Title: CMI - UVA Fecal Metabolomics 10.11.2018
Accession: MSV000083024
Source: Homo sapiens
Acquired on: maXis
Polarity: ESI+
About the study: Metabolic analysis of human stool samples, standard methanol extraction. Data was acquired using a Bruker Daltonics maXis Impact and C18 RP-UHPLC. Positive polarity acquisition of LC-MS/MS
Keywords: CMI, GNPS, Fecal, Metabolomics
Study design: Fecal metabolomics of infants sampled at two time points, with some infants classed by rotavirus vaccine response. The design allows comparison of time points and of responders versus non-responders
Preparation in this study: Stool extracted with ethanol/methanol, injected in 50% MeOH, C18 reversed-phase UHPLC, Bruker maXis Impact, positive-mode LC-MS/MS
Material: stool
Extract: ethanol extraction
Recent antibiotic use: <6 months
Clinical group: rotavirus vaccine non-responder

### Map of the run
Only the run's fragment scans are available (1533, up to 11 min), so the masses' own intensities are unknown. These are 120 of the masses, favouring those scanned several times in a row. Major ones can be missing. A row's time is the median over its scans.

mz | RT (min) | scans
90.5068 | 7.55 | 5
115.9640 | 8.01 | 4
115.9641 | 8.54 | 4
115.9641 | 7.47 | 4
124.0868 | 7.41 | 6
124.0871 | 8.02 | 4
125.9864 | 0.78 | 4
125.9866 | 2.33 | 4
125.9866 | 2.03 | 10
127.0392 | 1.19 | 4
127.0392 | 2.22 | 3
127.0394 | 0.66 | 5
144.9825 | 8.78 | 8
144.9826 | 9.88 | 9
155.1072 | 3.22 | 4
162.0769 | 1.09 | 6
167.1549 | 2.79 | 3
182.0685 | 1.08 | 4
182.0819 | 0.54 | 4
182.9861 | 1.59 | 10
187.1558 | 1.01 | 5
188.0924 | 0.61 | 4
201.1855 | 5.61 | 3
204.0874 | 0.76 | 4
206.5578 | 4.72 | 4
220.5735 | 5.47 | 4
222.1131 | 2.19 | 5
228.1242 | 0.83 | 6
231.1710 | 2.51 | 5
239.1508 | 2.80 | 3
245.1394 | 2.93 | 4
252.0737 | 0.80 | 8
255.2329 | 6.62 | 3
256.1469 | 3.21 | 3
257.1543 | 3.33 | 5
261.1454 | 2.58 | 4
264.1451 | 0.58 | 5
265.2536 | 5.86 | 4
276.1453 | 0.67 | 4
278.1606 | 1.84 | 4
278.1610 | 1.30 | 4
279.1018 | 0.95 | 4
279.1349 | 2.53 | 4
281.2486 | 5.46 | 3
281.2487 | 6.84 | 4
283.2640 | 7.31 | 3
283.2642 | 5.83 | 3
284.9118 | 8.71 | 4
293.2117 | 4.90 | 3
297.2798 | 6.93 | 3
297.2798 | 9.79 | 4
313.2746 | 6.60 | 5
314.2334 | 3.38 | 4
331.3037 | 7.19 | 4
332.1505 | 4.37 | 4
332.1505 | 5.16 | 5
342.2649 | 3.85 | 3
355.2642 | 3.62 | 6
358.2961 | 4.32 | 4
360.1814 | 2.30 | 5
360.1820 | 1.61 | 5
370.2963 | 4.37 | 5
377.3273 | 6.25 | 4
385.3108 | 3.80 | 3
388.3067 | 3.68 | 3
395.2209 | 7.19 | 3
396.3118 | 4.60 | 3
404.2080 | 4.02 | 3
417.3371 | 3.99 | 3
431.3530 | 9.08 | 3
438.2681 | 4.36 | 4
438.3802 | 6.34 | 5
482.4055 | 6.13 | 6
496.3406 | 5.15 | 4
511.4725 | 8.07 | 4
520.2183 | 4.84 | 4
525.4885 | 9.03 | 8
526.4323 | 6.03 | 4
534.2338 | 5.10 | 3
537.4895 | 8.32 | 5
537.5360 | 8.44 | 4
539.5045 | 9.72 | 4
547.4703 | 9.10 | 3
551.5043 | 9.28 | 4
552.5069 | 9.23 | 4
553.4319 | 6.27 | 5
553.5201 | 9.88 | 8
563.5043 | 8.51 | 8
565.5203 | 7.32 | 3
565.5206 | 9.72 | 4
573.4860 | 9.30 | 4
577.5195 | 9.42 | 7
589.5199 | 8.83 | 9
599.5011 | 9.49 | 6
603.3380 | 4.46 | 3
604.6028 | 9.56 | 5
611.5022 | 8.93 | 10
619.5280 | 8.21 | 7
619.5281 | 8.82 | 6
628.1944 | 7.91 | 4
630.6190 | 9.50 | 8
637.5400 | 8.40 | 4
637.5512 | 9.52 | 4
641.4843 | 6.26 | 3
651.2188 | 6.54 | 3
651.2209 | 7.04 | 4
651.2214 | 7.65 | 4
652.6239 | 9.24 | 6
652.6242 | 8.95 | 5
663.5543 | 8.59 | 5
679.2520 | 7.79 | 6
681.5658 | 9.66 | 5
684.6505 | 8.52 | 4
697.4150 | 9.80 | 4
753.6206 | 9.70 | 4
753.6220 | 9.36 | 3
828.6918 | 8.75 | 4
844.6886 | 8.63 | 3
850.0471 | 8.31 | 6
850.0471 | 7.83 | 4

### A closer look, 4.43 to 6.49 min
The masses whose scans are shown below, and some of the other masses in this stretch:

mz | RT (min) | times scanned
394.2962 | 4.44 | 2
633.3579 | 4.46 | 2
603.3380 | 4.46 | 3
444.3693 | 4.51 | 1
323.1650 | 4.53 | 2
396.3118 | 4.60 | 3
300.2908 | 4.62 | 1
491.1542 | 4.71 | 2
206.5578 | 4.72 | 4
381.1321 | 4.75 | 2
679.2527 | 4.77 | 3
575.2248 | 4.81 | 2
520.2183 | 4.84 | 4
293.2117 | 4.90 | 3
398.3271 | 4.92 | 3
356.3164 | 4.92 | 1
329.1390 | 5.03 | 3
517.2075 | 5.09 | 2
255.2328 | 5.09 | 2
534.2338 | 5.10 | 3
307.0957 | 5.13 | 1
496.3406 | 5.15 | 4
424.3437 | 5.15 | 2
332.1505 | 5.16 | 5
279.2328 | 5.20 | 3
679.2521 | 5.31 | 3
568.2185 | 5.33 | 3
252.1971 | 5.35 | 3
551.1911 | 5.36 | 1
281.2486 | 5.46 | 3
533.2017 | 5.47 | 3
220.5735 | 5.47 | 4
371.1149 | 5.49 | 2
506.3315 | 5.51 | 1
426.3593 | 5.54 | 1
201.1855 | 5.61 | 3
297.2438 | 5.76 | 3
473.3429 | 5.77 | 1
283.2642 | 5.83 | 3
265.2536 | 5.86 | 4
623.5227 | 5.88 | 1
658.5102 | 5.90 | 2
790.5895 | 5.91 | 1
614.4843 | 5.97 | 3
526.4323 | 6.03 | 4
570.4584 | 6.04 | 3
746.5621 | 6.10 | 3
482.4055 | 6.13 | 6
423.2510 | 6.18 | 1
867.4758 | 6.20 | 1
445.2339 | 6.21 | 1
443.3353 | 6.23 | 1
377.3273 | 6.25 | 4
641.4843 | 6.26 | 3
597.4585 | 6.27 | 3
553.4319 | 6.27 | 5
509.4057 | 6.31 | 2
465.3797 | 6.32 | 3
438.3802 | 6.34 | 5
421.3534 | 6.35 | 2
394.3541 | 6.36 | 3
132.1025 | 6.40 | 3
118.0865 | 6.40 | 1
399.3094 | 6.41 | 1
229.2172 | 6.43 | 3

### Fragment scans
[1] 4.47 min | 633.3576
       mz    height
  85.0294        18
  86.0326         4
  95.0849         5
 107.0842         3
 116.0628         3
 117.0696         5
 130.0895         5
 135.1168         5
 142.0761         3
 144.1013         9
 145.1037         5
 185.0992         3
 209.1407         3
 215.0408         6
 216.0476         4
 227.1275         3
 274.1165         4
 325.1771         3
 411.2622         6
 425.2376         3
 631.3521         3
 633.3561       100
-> Fragments with one fitting formula: 135.1168 C10H15+, 117.0696 C9H9+. No confident formula. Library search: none.

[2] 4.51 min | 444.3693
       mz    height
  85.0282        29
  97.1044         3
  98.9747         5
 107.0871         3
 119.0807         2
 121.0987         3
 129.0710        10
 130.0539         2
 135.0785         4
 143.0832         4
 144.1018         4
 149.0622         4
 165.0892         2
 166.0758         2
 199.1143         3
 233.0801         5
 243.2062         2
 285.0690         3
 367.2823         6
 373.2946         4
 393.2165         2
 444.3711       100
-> Fragments are those of a acylcarnitine. Mass fits CAR 18:0;O, C25H49NO5, as [M+H]+.
Peak assignments: 85.0282 C4H5O2+ | 129.0710 C10H9+ | 144.1018 C7H14NO2+ | 373.2946 C21H41O5+ (loss of C4H9N) | 444.3711 precursor

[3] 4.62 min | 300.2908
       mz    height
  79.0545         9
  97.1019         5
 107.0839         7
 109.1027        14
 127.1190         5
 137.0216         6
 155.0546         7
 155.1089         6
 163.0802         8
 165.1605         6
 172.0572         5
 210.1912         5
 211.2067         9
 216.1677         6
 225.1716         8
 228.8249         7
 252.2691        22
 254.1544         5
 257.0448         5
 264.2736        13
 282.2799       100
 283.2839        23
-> Composition C18H38NO2+; not identified further.
Peak assignments: 79.0545 C6H7+ | 97.1019 C7H13+ | 211.2067 C14H27O+ (loss of C4H11NO) | 252.2691 C17H34N+ (loss of CH4O2) | 282.2799 C18H36NO+ (loss of H2O)

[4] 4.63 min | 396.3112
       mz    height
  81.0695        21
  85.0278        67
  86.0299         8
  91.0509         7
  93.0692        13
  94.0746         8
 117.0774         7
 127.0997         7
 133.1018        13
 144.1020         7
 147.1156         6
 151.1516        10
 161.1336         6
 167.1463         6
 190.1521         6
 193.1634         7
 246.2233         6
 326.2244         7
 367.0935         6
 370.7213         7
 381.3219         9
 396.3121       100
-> Composition C23H42NO4+; not identified further. Likely class: Fatty Acyls.
Peak assignments: 81.0695 C6H9+ | 85.0278 C4H5O2+ | 93.0692 C7H9+ | 133.1018 C10H13+ | 144.1020 C7H14NO2+ | 161.1336 C12H17+ | 246.2233 C17H28N+ | 396.3121 precursor

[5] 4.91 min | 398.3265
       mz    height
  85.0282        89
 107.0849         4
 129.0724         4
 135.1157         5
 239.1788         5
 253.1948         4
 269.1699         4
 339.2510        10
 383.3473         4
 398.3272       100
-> Composition C23H44NO4+; not identified further.
Peak assignments: 85.0282 C4H5O2+ | 107.0849 C8H11+

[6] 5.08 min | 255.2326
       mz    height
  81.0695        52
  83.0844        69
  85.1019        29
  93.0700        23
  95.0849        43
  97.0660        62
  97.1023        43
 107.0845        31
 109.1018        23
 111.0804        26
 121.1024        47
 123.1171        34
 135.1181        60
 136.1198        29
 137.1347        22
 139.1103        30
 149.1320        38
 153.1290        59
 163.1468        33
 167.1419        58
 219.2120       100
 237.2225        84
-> Composition C16H31O2+; not identified further.
Peak assignments: 81.0695 C6H9+ | 85.1019 C6H13+ | 93.0700 C7H9+ | 95.0849 C7H11+ | 97.1023 C7H13+ | 109.1018 C8H13+ | 111.0804 C7H11O+ | 121.1024 C9H13+ | 123.1171 C9H15+ | 135.1181 C10H15+ | 219.2120 C16H27+ (loss of 2 H2O) | 237.2225 C16H29O+ (loss of H2O)

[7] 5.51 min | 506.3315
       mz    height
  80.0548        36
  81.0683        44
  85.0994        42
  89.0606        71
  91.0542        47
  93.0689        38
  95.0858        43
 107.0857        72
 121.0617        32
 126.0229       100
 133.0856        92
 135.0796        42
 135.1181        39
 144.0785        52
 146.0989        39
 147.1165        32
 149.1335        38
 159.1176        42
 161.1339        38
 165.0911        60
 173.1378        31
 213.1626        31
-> Fragments with one fitting formula: 159.1176 C12H15+, 149.1335 C11H17+, 147.1165 C11H15+, 107.0857 C8H11+, 95.0858 C7H11+, 91.0542 C7H7+, 89.0606 C4H9O2+. Commonly read as 91.0542 (benzyl or tropylium), 89.0606 (polyethylene glycol unit), though other structures fit. No confident formula. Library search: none.

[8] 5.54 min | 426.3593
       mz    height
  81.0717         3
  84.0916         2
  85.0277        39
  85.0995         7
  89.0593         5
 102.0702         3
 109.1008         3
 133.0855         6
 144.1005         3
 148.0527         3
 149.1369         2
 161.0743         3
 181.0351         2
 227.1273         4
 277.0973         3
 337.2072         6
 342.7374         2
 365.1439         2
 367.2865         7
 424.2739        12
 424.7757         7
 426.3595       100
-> Composition C25H48NO4+; not identified further.
Peak assignments: 85.0277 C4H5O2+ | 109.1008 C8H13+ | 227.1273 C12H19O4+ | 367.2865 C22H39O4+ (loss of C3H9N) | 426.3595 precursor

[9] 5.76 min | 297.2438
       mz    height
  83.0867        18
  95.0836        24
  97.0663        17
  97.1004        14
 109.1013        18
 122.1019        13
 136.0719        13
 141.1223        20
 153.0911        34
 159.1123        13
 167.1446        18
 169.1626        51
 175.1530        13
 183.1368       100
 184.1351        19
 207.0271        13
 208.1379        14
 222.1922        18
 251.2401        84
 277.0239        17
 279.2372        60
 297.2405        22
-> Best ion formula, uncertain: C18H33O3+.

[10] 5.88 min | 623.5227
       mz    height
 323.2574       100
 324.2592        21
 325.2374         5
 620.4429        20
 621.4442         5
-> Composition C36H72NaO6+; not identified further.
Peak assignments: 325.2374 C19H33O4+

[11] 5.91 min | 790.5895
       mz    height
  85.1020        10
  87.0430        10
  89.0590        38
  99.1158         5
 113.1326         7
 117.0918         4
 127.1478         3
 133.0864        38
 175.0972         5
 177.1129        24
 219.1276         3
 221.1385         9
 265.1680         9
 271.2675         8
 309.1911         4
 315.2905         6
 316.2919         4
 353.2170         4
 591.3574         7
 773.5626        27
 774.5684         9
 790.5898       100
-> Composition C39H84NO14+; not identified further. Likely class: Organooxygen compounds.
Peak assignments: 85.1020 C6H13+ | 89.0590 C4H9O2+ | 113.1326 C8H17+ | 117.0918 C6H13O2+ | 127.1478 C9H19+ | 133.0864 C6H13O3+ | 175.0972 C8H15O4+ | 177.1129 C8H17O4+ | 221.1385 C10H21O5+ | 265.1680 C15H23NO3+• | 309.1911 C14H29O7+ | 315.2905 C19H39O3+ | 353.2170 C16H33O8+ | 591.3574 C26H55O14+ | 773.5626 C39H81O14+ (loss of NH3) | 790.5898 precursor

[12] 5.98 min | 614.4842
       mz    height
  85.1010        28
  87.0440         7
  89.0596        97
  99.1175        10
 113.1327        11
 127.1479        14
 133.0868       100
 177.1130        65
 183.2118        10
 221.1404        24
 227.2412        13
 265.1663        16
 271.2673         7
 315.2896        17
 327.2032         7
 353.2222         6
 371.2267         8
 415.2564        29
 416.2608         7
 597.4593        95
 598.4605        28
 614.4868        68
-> Composition C31H68NO10+; not identified further.
Peak assignments: 85.1010 C6H13+ | 87.0440 C4H7O2+ | 89.0596 C4H9O2+ | 99.1175 C7H15+ | 113.1327 C8H17+ | 127.1479 C9H19+ | 133.0868 C6H13O3+ | 177.1130 C8H17O4+ | 183.2118 C13H27+ | 221.1404 C13H19NO2+• | 265.1663 C12H25O6+ | 315.2896 C19H39O3+ | 327.2032 C14H31O8+ | 371.2267 C16H35O9+ | 415.2564 C18H39O10+ | 597.4593 C31H65O10+ (loss of NH3) | 614.4868 precursor

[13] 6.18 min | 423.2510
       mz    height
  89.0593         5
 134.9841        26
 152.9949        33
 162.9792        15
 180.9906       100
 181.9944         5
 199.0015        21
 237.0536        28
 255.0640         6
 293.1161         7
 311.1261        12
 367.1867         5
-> Likely dibutyl 2-dibutoxyphosphorylbutanedioate, CCCCOC(=O)CC(C(=O)OCCCC)P(=O)(OCCCC)OCCCC (C20H39O7P, [M+H]+).
Peak assignments: 89.0593 C4H9O2+ | 134.9841 C3H4O4P+ | 152.9949 C3H6O5P+ | 162.9792 C4H4O5P+ | 180.9906 C4H6O6P+ | 199.0015 C4H8O7P+ | 237.0536 C8H14O6P+ | 255.0640 C8H16O7P+ | 293.1161 C12H22O6P+ | 311.1261 C12H24O7P+
Possible structures for C20H39O7P [M+H]+ (probability): dibutyl 2-dibutoxyphosphorylbutanedioate, CCCCOC(=O)CC(C(=O)OCCCC)P(=O)(OCCCC)OCCCC (76%) | none of these (24%)

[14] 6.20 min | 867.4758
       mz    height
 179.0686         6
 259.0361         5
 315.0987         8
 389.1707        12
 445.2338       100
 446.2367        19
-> Elutes with scan 13, and together they fit one molecule, C20H39O7P, as [M+H]+ there and [2M+Na]+ here. That would make the ion C40H78NaO14P2+.
Peak assignments: 179.0686 C8H12NaO3+ | 389.1707 C16H31NaO7P+

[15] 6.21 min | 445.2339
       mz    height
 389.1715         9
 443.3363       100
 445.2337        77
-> Appears at about the same time as scan 13, and the two masses fit one molecule, C20H39O7P, as [M+H]+ there and [M+Na]+ here. That would make the ion C20H39NaO7P+.

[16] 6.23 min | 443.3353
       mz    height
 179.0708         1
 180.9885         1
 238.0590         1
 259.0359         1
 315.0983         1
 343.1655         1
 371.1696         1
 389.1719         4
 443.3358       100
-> Composition C23H48NaO6+; not identified further. Another ion of the same compound would help confirm this.

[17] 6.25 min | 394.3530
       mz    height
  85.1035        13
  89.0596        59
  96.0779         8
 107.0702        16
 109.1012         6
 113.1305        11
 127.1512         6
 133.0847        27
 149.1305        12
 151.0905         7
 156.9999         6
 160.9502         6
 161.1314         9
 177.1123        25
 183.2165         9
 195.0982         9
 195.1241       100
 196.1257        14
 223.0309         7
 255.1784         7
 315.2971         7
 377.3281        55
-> Best ion formula, uncertain: C21H48NO5+.

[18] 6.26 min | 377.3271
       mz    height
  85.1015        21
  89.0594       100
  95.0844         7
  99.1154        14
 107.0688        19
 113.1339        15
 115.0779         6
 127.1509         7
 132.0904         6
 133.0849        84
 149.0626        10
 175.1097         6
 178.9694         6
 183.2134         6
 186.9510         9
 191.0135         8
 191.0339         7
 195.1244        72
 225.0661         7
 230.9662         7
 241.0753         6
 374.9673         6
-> Best ion formula, uncertain: C21H45O5+. Another ion of the same compound would help confirm this.

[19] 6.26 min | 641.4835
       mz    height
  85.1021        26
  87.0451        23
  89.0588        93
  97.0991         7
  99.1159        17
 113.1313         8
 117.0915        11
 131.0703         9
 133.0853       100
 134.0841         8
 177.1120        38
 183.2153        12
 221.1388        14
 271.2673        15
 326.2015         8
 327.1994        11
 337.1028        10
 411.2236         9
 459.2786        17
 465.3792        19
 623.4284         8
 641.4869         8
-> Best ion formula, uncertain: C33H69O11+. This scan alone may not settle the call.
Peak assignments: 85.1021 C6H13+ | 87.0451 C4H7O2+ | 117.0915 C6H13O2+ | 131.0703 C6H11O3+ | 133.0853 C6H13O3+ | 177.1120 C8H17O4+ | 221.1388 C10H21O5+ | 459.2786 C20H43O11+ | 465.3792 C25H53O7+ | 641.4869 precursor
Possible structures for C33H68O11 [M+H]+ (probability): C13-Alcohol-10-ethoxylate, CCCCCCCCCCCCCOCCOCCOCCOCCOCCOCCOCCOCCOCCOCCO (10%) | none of these (90%)

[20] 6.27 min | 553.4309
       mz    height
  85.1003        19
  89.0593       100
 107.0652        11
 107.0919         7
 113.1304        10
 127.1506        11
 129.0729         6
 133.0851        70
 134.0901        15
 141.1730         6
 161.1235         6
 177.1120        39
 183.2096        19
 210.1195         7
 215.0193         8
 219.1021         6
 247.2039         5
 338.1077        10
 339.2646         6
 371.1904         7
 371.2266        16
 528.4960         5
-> Best ion formula, uncertain: C29H61O9+. This scan alone may not settle the call.
Peak assignments: 89.0593 C4H9O2+ | 177.1120 C8H17O4+ | 219.1021 C13H15O3+ | 371.2266 C16H35O9+

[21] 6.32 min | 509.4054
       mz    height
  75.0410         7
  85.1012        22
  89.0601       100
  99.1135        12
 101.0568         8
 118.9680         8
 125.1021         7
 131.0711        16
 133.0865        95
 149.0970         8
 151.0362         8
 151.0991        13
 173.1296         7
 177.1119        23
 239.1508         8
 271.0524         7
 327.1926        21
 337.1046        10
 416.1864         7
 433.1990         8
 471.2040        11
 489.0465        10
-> Best ion formula, uncertain: C27H57O8+.
Peak assignments: 85.1012 C6H13+ | 131.0711 C6H11O3+ | 149.0970 C10H13O+

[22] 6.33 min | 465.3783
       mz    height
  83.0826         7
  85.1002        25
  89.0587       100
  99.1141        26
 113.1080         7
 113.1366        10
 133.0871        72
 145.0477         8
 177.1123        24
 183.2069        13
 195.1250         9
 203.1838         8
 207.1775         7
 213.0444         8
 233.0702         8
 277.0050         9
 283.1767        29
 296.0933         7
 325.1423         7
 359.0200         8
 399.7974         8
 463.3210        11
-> Best ion formula, uncertain: C25H53O7+. This scan alone may not settle the call.

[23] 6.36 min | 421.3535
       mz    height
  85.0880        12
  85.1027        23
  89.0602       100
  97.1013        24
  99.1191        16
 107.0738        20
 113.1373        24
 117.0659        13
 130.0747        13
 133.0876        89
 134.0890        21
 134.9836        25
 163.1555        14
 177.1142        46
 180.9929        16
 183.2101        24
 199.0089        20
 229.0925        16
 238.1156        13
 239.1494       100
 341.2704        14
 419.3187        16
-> Likely formula C23H48O6 ([M+H]+, ion C23H49O6+). Some main peaks are unassigned, so the spectrum may be mixed.

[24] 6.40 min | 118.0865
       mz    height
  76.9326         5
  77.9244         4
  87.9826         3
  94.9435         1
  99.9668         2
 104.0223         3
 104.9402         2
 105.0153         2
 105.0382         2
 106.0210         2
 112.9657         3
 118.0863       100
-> Best ion formula, uncertain: C5H12NO2+.

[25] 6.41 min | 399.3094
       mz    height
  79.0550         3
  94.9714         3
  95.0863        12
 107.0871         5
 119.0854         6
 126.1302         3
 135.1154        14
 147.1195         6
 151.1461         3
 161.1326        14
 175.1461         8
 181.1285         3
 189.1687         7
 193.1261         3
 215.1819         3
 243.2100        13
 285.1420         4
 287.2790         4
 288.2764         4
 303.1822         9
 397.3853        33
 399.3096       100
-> Composition C21H44NaO5+; not identified further. Another ion of the same compound would help confirm this.

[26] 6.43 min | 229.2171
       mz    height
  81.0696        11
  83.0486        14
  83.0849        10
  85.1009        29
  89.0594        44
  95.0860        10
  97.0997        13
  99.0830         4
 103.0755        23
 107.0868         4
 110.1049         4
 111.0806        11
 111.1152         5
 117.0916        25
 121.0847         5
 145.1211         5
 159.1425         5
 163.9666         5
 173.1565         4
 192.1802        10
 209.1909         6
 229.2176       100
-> Composition C14H29O2+; not identified further. Likely class: Fatty Acyls.
Peak assignments: 81.0696 C6H9+ | 83.0486 C5H7O+ | 83.0849 C6H11+ | 85.1009 C6H13+ | 95.0860 C7H11+ | 103.0755 C5H11O2+ | 111.0806 C7H11O+ | 117.0916 C6H13O2+ | 229.2176 precursor

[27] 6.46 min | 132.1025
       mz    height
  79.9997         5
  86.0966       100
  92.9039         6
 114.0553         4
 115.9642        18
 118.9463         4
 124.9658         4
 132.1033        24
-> Tentatively Leucine, CC(C)CC(N)C(=O)O or a related isomer (C6H13NO2, [M+H]+).
Peak assignments: 86.0966 C5H12N+ (loss of CH2O2) | 132.1033 precursor

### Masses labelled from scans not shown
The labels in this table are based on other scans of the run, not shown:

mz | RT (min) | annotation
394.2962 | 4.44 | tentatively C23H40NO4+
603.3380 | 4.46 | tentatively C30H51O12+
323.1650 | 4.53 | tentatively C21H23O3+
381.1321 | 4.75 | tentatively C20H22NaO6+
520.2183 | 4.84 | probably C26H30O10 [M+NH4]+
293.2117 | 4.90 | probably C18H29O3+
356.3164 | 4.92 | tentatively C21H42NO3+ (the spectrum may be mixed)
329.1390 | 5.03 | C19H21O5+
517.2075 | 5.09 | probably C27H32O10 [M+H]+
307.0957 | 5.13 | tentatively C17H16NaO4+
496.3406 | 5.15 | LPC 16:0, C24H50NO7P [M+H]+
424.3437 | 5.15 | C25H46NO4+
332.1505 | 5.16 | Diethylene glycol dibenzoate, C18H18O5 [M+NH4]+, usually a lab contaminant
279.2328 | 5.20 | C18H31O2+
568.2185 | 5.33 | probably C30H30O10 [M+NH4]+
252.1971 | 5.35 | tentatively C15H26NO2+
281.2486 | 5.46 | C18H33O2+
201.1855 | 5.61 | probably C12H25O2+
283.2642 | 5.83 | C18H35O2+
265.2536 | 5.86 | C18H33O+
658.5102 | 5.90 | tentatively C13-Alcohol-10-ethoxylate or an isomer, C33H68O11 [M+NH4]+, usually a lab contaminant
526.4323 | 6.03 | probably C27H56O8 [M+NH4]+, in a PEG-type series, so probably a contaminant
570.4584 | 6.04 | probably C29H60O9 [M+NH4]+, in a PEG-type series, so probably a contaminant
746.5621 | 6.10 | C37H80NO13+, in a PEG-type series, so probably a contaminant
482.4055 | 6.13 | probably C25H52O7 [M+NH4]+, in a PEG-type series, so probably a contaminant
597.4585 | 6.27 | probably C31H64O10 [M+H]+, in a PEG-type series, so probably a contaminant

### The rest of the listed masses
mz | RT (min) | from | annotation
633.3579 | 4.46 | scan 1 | unassigned
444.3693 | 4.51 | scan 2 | CAR 18:0;O, C25H49NO5 [M+H]+
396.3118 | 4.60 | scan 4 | C23H42NO4+
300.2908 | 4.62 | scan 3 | C18H38NO2+
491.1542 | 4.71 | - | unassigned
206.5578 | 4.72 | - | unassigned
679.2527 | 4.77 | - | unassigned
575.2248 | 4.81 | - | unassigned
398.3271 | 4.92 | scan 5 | C23H44NO4+
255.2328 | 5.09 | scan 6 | C16H31O2+
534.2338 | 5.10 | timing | probably [M+NH4]+ of the molecule that gives 517.2075 (C27H32O10)
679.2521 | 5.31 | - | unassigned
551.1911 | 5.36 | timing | probably [M+H]+ of the molecule that gives 568.2185 (C30H30O10)
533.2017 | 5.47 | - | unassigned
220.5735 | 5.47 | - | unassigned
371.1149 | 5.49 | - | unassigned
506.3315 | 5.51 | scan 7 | unassigned
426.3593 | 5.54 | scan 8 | C25H48NO4+
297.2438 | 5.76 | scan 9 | tentatively C18H33O3+
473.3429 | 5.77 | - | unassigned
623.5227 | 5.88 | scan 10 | C36H72NaO6+
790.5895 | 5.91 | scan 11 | C39H84NO14+, in a PEG-type series, so probably a contaminant
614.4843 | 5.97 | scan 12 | C31H68NO10+, in a PEG-type series, so probably a contaminant
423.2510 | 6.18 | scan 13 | likely dibutyl 2-dibutoxyphosphorylbutanedioate, C20H39O7P [M+H]+, usually a lab contaminant
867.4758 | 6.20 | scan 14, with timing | probably [2M+Na]+ of the molecule that gives 423.2510 (likely dibutyl 2-dibutoxyphosphorylbutanedioate), usually a lab contaminant
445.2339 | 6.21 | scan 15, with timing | probably [M+Na]+ of the molecule that gives 423.2510 (likely dibutyl 2-dibutoxyphosphorylbutanedioate), usually a lab contaminant
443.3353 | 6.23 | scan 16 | probably C23H48NaO6+
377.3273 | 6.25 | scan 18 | tentatively C21H45O5+, in a PEG-type series, so probably a contaminant
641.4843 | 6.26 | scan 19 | tentatively C33H69O11+, in a PEG-type series, so probably a contaminant
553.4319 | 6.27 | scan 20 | tentatively C29H61O9+, in a PEG-type series, so probably a contaminant
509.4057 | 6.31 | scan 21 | tentatively C27H57O8+, in a PEG-type series, so probably a contaminant
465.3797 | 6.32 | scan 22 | tentatively C25H53O7+, in a PEG-type series, so probably a contaminant
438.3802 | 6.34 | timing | probably [M+NH4]+ of the molecule that gives 421.3534 (C23H48O6), in a PEG-type series, so probably a contaminant
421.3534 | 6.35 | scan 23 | probably C23H48O6 [M+H]+ (the spectrum may be mixed), in a PEG-type series, so probably a contaminant
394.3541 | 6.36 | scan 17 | tentatively C21H48NO5+, in a PEG-type series, so probably a contaminant
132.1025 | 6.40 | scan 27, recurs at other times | tentatively Leucine or an isomer, C6H13NO2 [M+H]+ (perhaps background, or a peak's tail)
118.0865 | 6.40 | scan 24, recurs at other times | tentatively C5H12NO2+ (perhaps background, or a peak's tail)
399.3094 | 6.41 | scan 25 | probably C21H44NaO5+
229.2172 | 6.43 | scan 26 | C14H29O2+

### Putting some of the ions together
- At 5.09 min, 2 masses probably come from one molecule, C27H32O10: 517.2075 [M+H]+ and 534.2338 [M+NH4]+.
- At 5.33 min, 2 masses probably come from one molecule, C30H30O10: 568.2185 [M+NH4]+ and 551.1911 [M+H]+.
- At 6.18 min, 3 masses probably come from one molecule, likely dibutyl 2-dibutoxyphosphorylbutanedioate (C20H39O7P), usually a lab contaminant: 423.2510 [M+H]+, 445.2339 [M+Na]+ and 867.4758 [2M+Na]+.
- At 6.35 min, 2 masses probably come from one molecule, C23H48O6, in a PEG-type series, so probably a contaminant: 421.3534 [M+H]+ and 438.3802 [M+NH4]+.